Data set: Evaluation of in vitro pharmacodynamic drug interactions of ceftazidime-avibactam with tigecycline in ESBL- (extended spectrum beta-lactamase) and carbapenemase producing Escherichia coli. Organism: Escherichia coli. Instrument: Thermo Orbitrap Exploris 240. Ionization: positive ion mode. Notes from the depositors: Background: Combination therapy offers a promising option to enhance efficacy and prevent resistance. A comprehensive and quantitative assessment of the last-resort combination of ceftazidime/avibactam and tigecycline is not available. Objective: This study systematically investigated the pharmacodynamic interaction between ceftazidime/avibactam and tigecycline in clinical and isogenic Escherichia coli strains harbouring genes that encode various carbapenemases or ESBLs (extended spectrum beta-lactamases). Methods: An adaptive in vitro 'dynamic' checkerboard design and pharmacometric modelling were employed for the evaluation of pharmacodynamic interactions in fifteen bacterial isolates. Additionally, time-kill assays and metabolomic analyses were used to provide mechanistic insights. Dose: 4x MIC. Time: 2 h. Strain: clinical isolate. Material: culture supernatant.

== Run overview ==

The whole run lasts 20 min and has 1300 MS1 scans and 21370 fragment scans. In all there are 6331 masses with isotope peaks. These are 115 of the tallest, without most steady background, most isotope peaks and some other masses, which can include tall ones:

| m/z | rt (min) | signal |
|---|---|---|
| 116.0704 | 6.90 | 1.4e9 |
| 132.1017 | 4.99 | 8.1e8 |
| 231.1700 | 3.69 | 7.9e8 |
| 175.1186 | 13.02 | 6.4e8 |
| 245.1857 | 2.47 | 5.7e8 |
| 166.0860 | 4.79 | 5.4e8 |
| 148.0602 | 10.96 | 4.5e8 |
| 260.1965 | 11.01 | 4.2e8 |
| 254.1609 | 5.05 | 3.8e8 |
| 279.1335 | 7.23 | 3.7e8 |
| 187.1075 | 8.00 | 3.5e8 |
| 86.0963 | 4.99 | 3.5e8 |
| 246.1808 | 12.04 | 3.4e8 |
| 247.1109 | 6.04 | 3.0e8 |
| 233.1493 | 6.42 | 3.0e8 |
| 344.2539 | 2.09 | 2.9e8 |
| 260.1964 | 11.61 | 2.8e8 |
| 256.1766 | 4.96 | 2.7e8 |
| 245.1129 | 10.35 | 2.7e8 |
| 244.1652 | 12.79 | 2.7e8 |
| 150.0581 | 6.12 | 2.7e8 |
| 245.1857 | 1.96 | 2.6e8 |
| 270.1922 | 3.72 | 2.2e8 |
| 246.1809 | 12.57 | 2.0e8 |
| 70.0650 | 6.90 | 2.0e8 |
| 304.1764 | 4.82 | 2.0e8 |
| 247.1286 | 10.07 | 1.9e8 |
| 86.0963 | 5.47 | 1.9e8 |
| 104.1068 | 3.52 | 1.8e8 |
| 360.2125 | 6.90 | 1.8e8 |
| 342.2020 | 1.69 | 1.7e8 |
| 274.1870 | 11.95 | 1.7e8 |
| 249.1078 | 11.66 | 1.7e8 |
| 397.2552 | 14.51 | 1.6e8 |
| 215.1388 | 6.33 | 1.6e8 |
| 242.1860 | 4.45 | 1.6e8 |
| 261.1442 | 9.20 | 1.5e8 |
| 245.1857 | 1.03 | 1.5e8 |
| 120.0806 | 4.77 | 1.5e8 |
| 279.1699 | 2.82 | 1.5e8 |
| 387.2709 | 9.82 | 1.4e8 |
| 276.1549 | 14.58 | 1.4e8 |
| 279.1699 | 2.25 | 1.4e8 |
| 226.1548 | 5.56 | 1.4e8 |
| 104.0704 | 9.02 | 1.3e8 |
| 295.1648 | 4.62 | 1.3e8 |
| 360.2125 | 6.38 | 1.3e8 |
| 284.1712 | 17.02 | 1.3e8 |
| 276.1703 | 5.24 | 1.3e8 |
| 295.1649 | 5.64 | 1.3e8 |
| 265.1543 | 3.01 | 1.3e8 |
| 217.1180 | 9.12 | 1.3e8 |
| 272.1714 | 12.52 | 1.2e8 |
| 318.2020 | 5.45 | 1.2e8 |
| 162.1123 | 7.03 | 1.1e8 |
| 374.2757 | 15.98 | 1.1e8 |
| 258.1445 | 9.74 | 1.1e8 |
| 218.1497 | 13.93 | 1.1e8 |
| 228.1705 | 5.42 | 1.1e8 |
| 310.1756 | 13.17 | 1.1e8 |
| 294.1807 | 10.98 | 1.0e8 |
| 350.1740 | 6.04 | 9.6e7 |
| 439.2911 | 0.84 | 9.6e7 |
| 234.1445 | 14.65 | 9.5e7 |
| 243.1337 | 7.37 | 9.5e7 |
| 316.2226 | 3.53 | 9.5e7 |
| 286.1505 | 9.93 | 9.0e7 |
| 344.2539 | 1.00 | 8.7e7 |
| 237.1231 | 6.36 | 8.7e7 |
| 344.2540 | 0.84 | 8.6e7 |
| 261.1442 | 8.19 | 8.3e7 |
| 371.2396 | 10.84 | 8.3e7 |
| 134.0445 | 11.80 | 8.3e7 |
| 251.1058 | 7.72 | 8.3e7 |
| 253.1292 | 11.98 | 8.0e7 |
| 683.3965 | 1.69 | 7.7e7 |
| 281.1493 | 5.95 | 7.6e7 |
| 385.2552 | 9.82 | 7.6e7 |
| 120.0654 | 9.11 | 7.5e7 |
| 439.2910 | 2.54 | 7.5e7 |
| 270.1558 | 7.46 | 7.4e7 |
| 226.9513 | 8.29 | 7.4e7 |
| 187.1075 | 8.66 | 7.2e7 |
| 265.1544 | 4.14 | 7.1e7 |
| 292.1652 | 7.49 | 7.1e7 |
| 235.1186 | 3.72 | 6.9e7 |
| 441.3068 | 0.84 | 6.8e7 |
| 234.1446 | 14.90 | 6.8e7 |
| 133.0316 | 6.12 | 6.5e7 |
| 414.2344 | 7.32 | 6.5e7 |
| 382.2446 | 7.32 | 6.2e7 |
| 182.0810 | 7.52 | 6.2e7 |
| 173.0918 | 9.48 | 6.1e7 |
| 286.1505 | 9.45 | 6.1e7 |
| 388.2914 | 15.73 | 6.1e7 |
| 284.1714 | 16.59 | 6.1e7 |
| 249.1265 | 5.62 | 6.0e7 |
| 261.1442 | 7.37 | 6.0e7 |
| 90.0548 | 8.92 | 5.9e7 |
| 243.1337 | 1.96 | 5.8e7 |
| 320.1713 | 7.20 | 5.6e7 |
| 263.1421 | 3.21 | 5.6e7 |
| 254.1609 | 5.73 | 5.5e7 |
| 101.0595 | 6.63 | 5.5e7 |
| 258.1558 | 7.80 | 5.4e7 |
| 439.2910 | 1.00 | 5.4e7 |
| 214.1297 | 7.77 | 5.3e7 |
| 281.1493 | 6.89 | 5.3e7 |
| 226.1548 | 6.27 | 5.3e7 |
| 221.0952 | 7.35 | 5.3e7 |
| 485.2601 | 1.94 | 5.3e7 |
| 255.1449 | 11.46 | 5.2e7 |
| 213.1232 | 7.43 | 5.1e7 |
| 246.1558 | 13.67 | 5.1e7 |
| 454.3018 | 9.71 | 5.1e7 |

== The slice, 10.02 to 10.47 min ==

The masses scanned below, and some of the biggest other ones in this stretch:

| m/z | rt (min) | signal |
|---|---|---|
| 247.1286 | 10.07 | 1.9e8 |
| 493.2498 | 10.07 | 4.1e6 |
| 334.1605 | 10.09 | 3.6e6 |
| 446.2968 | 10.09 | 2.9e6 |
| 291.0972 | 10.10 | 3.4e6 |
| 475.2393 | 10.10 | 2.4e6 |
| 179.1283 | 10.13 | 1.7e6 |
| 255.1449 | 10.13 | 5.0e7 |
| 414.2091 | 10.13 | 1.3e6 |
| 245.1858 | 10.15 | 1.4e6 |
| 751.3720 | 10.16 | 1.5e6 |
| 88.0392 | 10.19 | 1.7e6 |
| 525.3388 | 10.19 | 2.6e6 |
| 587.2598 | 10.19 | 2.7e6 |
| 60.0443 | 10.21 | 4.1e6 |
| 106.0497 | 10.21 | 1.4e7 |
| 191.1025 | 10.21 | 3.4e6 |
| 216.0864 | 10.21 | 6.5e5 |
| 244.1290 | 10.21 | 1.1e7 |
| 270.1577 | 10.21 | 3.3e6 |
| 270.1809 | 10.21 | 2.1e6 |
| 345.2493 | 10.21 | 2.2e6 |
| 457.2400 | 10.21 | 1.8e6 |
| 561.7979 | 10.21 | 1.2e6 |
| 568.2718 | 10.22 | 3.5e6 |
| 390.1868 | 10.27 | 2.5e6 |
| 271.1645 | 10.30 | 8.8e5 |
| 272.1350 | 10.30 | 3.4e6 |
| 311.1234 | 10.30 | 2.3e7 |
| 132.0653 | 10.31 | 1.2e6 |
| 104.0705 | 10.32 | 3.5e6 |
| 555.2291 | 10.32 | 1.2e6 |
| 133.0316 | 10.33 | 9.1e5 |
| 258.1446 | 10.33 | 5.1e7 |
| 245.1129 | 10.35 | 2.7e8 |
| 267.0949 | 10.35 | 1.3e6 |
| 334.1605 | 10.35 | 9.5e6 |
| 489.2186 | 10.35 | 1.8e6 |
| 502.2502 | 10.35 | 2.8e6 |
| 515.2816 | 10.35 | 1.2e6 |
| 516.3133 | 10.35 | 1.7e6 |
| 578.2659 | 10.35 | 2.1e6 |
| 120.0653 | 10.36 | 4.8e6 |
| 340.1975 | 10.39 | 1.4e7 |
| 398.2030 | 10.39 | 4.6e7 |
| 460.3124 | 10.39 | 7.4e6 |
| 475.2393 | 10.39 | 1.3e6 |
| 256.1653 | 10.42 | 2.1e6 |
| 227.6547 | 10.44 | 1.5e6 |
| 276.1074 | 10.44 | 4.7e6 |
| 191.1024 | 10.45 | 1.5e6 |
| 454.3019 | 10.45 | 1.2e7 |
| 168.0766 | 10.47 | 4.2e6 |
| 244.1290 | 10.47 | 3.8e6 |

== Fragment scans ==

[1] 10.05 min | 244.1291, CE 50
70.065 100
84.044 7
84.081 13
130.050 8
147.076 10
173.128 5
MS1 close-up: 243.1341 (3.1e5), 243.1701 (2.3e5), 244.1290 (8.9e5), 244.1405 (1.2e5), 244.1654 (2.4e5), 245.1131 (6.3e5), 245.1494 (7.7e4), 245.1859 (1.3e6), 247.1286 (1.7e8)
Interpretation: [M+H]+ of C10H17N3O4; probably Pro-Gln, NC(=O)CCC(NC(=O)C1CCCN1)C(=O)O or a near isomer. Estimated probability 0.81.
Peaks: 173.128: C8H17N2O2+; 147.076: C5H11N2O3+; 130.050: C5H8NO3+; 84.081: C5H10N+; 84.044: C4H6NO+; 70.065: C4H8N+

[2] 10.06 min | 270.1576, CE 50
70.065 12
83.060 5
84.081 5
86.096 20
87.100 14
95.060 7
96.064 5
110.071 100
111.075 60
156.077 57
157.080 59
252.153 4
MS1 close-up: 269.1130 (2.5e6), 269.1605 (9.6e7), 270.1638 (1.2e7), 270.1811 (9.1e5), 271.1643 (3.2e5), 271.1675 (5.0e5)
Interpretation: Fragments with one fitting formula: 156.077 C6H10N3O2+, 110.071 C5H8N3+, 95.060 C5H7N2+, 86.096 C5H12N+, 83.060 C4H7N2+, 70.065 C4H8N+. Often a marker: 110.071 (histidine immonium), 86.096 (leucine or isoleucine immonium); isomers are possible. The spectrum may be mixed.

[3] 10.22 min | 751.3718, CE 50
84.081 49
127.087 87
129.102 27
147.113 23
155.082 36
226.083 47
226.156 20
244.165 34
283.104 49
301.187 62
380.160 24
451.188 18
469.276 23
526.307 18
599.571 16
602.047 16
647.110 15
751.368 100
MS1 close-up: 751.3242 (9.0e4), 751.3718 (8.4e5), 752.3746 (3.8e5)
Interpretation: Fragments with one fitting formula: 129.102 C6H13N2O+, 127.087 C6H11N2O+, 84.081 C5H10N+. Often a marker: 84.081 (lysine or pipecolate immonium); isomers are possible.

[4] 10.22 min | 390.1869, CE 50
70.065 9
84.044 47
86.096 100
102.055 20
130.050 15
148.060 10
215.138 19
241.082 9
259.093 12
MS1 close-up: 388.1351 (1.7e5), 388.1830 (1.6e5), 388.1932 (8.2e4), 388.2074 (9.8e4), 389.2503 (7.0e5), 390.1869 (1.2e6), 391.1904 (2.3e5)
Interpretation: Tentatively Leu-Glu-Glu, CC(C)CC(N)C(=O)NC(CCC(=O)O)C(=O)NC(CCC(=O)O)C(=O)O or a related isomer (C16H27N3O8, [M+H]+). Estimated probability 0.52.
Candidates for C16H27N3O8 [M+H]+, with the chance of each: Leu-Glu-Glu, CC(C)CC(N)C(=O)NC(CCC(=O)O)C(=O)NC(CCC(=O)O)C(=O)O (0.40); Ile-Glu-Glu, CCC(C)C(N)C(=O)NC(CCC(=O)O)C(=O)NC(CCC(=O)O)C(=O)O (0.06); other (0.54)
Peaks: 241.082: C10H13N2O5+; 215.138: C10H19N2O3+; 148.060: C5H10NO4+; 130.050: C5H8NO3+; 102.055: C4H8NO2+; 86.096: C5H12N+; 84.044: C4H6NO+; 70.065: C4H8N+

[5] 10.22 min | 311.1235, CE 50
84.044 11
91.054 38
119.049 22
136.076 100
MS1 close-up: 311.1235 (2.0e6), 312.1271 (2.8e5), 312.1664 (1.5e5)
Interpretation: [M+H]+ of C14H18N2O6; probably tyrosylglutamic acid, NC(Cc1ccc(O)cc1)C(=O)NC(CCC(=O)O)C(=O)O or a near isomer. Estimated probability 0.77. Likely class: Carboxylic acids and derivatives.
Peaks: 136.076: C8H10NO+; 119.049: C8H7O+; 91.054: C7H7+; 84.044: C4H6NO+

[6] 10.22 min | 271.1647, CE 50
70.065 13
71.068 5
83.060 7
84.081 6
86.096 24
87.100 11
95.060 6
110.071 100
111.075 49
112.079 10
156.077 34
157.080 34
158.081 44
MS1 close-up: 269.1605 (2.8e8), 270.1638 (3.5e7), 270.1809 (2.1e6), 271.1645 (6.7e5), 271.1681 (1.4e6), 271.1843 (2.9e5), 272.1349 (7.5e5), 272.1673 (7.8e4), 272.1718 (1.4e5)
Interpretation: Fragments with one fitting formula: 158.081 C7H12NO3+, 110.071 C5H8N3+, 95.060 C5H7N2+, 86.096 C5H12N+, 84.081 C5H10N+, 83.060 C4H7N2+, 70.065 C4H8N+. Often a marker: 110.071 (histidine immonium), 86.096 (leucine or isoleucine immonium); isomers are possible. The spectrum may be mixed.

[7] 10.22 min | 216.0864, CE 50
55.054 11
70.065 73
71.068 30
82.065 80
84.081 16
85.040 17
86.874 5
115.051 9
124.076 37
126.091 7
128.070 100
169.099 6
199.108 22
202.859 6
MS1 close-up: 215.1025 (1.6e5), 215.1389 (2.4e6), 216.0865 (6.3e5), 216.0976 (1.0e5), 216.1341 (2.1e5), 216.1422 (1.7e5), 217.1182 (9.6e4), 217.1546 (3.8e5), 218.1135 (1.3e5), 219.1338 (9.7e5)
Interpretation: C9H14NO5+; most likely C9H13NO5 as [M+H]+. No structure assigned. Estimated probability 0.92.
Candidates for C9H13NO5 [M+H]+, with the chance of each: CC(=O)NC1(C(=O)O)CCC(C(=O)O)C1 (in silico) (0.05); CC(=O)N1C(C(=O)O)CCCC1C(=O)O (in silico) (0.05); other (0.90)
Peaks: 128.070: C6H10NO2+; 126.091: C7H12NO+; 124.076: C7H10NO+; 84.081: C5H10N+; 82.065: C5H8N+; 70.065: C4H8N+; 55.054: C4H7+

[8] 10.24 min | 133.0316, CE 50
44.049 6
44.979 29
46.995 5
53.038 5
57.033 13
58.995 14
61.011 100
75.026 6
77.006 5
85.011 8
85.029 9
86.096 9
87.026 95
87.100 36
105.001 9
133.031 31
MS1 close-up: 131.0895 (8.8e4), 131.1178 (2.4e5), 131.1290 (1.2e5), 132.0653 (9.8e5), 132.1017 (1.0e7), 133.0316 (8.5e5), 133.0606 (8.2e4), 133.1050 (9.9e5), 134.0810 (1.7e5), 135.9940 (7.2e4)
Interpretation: C5H9O2S+; most likely C5H8O2S as [M+H]+. No structure assigned. Estimated probability 0.73. The spectrum may be mixed.
Candidates for C5H8O2S [M+H]+, with the chance of each: 3-methylsulfanyloxolan-2-one, CSC1CCOC1=O (0.19); other (0.81)
Peaks: 133.031: C5H9O2S+ precursor; 105.001: C3H5O2S+; 87.026: C4H7S+; 85.029: C4H5O2+; 85.011: C4H5S+; 77.006: C2H5OS+; 75.026: C3H7S+; 61.011: C2H5S+; 58.995: C2H3S+; 57.033: C3H5O+; 53.038: C4H5+; 46.995: CH3S+; 44.979: CHS+

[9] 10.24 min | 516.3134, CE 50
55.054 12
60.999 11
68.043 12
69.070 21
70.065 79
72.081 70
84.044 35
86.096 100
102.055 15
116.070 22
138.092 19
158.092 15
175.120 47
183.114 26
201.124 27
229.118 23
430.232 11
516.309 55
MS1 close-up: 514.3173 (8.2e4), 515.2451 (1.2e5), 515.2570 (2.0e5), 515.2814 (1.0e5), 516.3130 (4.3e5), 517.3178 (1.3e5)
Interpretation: Fragments with one fitting formula: 158.092 C6H12N3O2+, 116.070 C5H10NO2+, 86.096 C5H12N+, 84.044 C4H6NO+, 72.081 C4H10N+, 70.065 C4H8N+, 69.070 C5H9+, 55.054 C4H7+. Often a marker: 86.096 (leucine or isoleucine immonium), 84.044 (glutamate or glutamine fragment), 70.065 (proline immonium); isomers are possible.

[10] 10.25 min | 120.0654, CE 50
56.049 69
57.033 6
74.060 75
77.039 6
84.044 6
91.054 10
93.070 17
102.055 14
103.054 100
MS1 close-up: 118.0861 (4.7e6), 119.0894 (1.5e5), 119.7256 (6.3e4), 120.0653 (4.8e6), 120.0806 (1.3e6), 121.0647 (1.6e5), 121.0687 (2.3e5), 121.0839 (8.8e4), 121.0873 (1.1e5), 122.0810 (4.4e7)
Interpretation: Ion formula C4H10NO3+; adduct and structure open. Estimated probability 1.00. Likely class: Carboxylic acids and derivatives.
Peaks: 102.055: C4H8NO2+; 84.044: C4H6NO+; 74.060: C3H8NO+; 57.033: C3H5O+; 56.049: C3H6N+

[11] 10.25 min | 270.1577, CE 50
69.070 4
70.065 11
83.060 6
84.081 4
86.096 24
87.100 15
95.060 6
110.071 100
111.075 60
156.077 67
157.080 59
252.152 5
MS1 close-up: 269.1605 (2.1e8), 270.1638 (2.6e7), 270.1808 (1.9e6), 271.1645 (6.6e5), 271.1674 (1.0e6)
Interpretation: Fragments with one fitting formula: 156.077 C6H10N3O2+, 110.071 C5H8N3+, 95.060 C5H7N2+, 86.096 C5H12N+, 83.060 C4H7N2+, 70.065 C4H8N+. Often a marker: 110.071 (histidine immonium), 86.096 (leucine or isoleucine immonium); isomers are possible. The spectrum may be mixed.

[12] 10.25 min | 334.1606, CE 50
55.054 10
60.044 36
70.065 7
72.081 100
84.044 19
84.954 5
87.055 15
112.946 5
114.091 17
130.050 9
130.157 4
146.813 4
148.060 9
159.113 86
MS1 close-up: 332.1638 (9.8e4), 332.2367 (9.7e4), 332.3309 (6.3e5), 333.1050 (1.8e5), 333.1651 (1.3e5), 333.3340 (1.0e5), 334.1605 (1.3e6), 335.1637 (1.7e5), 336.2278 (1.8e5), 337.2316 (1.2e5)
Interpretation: Tentatively Ser-Val-Glu, CC(C)C(NC(=O)C(N)CO)C(=O)NC(CCC(=O)O)C(=O)O or a related isomer (C13H23N3O7, [M+H]+). Estimated probability 0.58.
Peaks: 159.113: C7H15N2O2+; 148.060: C5H10NO4+; 130.050: C5H8NO3+; 114.091: C6H12NO+; 87.055: C3H7N2O+; 84.044: C4H6NO+; 72.081: C4H10N+; 70.065: C4H8N+; 60.044: C2H6NO+; 55.054: C4H7+

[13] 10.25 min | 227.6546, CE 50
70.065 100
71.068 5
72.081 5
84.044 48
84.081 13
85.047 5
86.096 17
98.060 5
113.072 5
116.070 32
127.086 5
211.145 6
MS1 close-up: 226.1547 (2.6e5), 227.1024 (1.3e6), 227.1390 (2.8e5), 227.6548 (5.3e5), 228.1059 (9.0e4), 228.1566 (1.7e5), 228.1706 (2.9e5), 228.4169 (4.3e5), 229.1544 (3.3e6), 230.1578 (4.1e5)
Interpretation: No confident match or formula.

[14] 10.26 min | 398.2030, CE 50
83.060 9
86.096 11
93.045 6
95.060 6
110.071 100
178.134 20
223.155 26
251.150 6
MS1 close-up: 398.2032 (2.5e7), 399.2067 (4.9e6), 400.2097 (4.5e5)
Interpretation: Tentatively CCC(C)C(NC(=O)C(N)Cc1cnc[nH]1)C(=O)NC(CCC(=O)O)C(=O)O or a related isomer (C17H27N5O6, [M+H]+). Estimated probability 0.52.
Candidates for C17H27N5O6 [M+H]+, with the chance of each: CCC(C)C(NC(=O)C(N)Cc1cnc[nH]1)C(=O)NC(CCC(=O)O)C(=O)O (0.40); CC(C)CC(NC(=O)C(N)Cc1cnc[nH]1)C(=O)NC(CCC(=O)O)C(=O)O (0.08); other (0.52)
Peaks: 251.150: C12H19N4O2+; 223.155: C11H19N4O+; 178.134: C10H16N3+; 110.071: C5H8N3+; 95.060: C5H7N2+; 93.045: C5H5N2+; 86.096: C5H12N+; 83.060: C4H7N2+

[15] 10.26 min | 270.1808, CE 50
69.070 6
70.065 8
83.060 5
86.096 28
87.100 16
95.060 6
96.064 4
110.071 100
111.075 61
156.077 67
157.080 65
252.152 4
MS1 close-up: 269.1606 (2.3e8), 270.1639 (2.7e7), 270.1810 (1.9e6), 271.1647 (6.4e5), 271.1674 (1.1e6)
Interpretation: Ion formula C13H24N3O3+; adduct and structure open. A better scan would help confirm this. Estimated probability 0.92. The spectrum may be mixed.
Peaks: 156.077: C6H10N3O2+; 110.071: C5H8N3+; 95.060: C5H7N2+; 86.096: C5H12N+; 83.060: C4H7N2+; 70.065: C4H8N+; 69.070: C5H9+

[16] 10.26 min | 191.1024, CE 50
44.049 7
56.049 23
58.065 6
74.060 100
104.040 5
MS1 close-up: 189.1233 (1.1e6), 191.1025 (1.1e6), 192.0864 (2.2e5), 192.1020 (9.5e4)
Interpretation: Tentatively H-thr-ala-oh, CC(NC(=O)C(N)C(C)O)C(=O)O or a related isomer (C7H14N2O4, [M+H]+). Estimated probability 0.64.
Peaks: 74.060: C3H8NO+; 58.065: C3H8N+; 56.049: C3H6N+; 44.049: C2H6N+

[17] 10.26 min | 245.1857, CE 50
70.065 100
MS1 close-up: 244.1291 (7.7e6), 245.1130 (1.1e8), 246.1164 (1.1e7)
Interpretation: C12H25N2O3+; most likely C12H24N2O3 as [M+H]+. No structure assigned. Estimated probability 0.88. Likely class: Carboxylic acids and derivatives. A better scan would help confirm this. The spectrum may be mixed.
Peaks: 70.065: C4H8N+

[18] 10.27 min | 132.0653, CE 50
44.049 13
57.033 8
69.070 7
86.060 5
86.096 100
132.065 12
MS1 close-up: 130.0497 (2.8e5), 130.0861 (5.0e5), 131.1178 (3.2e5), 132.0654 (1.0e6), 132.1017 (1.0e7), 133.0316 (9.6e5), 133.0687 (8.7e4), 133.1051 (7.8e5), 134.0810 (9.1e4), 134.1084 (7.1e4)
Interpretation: Ion formula C5H10NO3+; adduct and structure open. Some main peaks are unassigned, so the spectrum may be mixed. The spectrum may be mixed.

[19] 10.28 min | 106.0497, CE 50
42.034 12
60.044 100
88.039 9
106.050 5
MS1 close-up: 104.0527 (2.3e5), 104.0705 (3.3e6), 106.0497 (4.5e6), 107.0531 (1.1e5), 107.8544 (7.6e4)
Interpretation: Likely SERINE, NC(CO)C(=O)O (C3H7NO3, [M+H]+). Estimated probability 0.72.
Candidates for C3H7NO3 [M+H]+, with the chance of each: SERINE, NC(CO)C(=O)O (0.72); other (0.28)
Peaks: 106.050: C3H8NO3+ precursor; 88.039: C3H6NO2+; 60.044: C2H6NO+; 42.034: C2H4N+

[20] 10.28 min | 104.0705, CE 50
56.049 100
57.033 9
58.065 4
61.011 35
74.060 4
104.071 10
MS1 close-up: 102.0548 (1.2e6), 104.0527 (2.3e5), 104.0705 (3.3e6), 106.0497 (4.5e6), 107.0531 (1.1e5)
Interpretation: C4H10NO2+; most likely C4H9NO2 as [M+H]+. No structure assigned. Estimated probability 0.86.
Candidates for C4H9NO2 [M+H]+, with the chance of each: (3-aminooxetan-3-yl)methanol, NC1(CO)COC1 (0.11); other (0.89)
Peaks: 104.071: C4H10NO2+ precursor; 74.060: C3H8NO+; 58.065: C3H8N+; 57.033: C3H5O+; 56.049: C3H6N+

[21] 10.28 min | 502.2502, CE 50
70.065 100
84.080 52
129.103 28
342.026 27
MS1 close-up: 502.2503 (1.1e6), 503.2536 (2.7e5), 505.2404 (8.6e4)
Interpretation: C21H36N5O9+; most likely C21H35N5O9 as [M+H]+. No structure assigned. Estimated probability 0.92. Likely class: Polypeptides. A better scan would help confirm this.
Peaks: 129.103: C6H13N2O+; 84.080: C5H10N+; 70.065: C4H8N+

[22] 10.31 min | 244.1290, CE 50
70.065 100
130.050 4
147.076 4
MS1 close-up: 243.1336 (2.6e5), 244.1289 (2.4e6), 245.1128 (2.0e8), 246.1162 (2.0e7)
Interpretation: [M+H]+ of C10H17N3O4; probably Pro-Gln, NC(=O)CCC(NC(=O)C1CCCN1)C(=O)O or a near isomer. Estimated probability 0.82. Likely class: Carboxylic acids and derivatives.
Peaks: 147.076: C5H11N2O3+; 130.050: C5H8NO3+; 70.065: C4H8N+

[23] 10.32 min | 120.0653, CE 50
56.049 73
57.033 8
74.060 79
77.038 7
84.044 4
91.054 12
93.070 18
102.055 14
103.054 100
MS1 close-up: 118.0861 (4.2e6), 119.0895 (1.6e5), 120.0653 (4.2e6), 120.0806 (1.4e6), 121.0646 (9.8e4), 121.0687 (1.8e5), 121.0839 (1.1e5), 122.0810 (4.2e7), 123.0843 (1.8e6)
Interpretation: Ion formula C4H10NO3+; adduct and structure open. Estimated probability 1.00.
Peaks: 102.055: C4H8NO2+; 84.044: C4H6NO+; 74.060: C3H8NO+; 57.033: C3H5O+; 56.049: C3H6N+

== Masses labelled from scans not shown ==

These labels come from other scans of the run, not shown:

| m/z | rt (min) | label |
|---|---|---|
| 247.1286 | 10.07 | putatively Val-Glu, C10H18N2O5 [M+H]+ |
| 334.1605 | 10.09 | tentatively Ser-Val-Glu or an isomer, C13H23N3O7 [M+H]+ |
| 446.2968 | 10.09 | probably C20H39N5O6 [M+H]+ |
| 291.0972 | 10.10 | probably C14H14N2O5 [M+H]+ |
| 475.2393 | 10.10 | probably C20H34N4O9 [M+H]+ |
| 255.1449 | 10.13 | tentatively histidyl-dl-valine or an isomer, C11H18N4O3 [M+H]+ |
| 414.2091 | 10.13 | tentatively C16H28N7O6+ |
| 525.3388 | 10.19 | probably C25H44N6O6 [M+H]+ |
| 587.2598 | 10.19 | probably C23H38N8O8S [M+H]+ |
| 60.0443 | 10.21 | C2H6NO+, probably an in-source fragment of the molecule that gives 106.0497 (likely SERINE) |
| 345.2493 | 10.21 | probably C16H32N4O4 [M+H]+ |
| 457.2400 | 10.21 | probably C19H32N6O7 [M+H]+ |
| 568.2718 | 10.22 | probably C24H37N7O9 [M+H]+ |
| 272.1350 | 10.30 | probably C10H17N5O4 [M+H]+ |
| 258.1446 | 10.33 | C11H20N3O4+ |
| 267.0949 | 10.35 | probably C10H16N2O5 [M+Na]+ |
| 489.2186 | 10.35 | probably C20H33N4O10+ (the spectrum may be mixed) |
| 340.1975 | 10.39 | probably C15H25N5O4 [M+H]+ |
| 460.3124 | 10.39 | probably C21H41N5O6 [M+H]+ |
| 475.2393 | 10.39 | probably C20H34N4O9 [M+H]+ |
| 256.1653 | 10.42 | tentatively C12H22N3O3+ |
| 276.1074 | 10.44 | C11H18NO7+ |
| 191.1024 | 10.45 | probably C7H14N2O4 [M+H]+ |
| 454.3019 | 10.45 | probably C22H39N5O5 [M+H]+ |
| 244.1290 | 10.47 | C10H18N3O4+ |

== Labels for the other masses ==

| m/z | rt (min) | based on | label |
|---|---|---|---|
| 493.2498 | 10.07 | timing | probably [2M+H]+ of the molecule that gives 247.1286 (putatively Val-Glu) |
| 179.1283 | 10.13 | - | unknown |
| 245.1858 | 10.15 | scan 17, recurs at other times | probably C12H24N2O3 [M+H]+ (the spectrum may be mixed) (perhaps background, or a peak's tail) |
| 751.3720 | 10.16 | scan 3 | unknown |
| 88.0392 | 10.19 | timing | probably [M+H-H2O]+ of the molecule that gives 106.0497 (likely SERINE) |
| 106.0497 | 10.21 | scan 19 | likely SERINE, C3H7NO3 [M+H]+ |
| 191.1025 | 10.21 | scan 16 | tentatively H-thr-ala-oh or an isomer, C7H14N2O4 [M+H]+ |
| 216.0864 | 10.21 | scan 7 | probably C9H13NO5 [M+H]+ |
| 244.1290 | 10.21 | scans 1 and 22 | likely Pro-Gln or an isomer, C10H17N3O4 [M+H]+ |
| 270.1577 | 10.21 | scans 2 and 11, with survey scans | probably an isotope peak of 269.1605 |
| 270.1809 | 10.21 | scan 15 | probably C13H24N3O3+ (the spectrum may be mixed) |
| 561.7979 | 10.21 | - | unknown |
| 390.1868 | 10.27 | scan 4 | tentatively Leu-Glu-Glu or an isomer, C16H27N3O8 [M+H]+ |
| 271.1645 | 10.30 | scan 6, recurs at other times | unknown (perhaps background, or a peak's tail) |
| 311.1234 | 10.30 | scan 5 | likely tyrosylglutamic acid or an isomer, C14H18N2O6 [M+H]+ |
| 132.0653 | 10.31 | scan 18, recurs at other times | probably C5H10NO3+ (the spectrum may be mixed) (perhaps background, or a peak's tail) |
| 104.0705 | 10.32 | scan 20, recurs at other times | probably C4H9NO2 [M+H]+ (perhaps background, or a peak's tail) |
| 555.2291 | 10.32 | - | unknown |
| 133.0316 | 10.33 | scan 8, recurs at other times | probably C5H8O2S [M+H]+ (the spectrum may be mixed) (perhaps background, or a peak's tail) |
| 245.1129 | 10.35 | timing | probably [M+H]+ of the molecule that gives 267.0949 (C10H16N2O5) |
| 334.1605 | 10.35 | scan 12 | tentatively Ser-Val-Glu or an isomer, C13H23N3O7 [M+H]+ |
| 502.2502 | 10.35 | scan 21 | probably C21H35N5O9 [M+H]+ |
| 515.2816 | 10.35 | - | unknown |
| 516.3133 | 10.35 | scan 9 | unknown |
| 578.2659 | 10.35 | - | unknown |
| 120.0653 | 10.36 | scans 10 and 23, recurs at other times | C4H10NO3+ (perhaps background, or a peak's tail) |
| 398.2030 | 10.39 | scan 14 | tentatively CCC(C)C(NC(=O)C(N)Cc1cnc[nH]1)C(=O)NC(CCC(=O)O)C(=O)O or an isomer, C17H27N5O6 [M+H]+ |
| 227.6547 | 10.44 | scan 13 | unknown |
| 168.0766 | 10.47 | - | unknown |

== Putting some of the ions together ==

- At 10.07 min, 2 masses probably come from one molecule, putatively Val-Glu (C10H18N2O5): 247.1286 [M+H]+ and 493.2498 [2M+H]+.
- At 10.21 min, 3 masses probably come from one molecule, likely SERINE (C3H7NO3): 106.0497 [M+H]+, 88.0392 [M+H-H2O]+ and 60.0443 fragment.
- At 10.35 min, 2 masses probably come from one molecule, C10H16N2O5: 267.0949 [M+Na]+ and 245.1129 [M+H]+.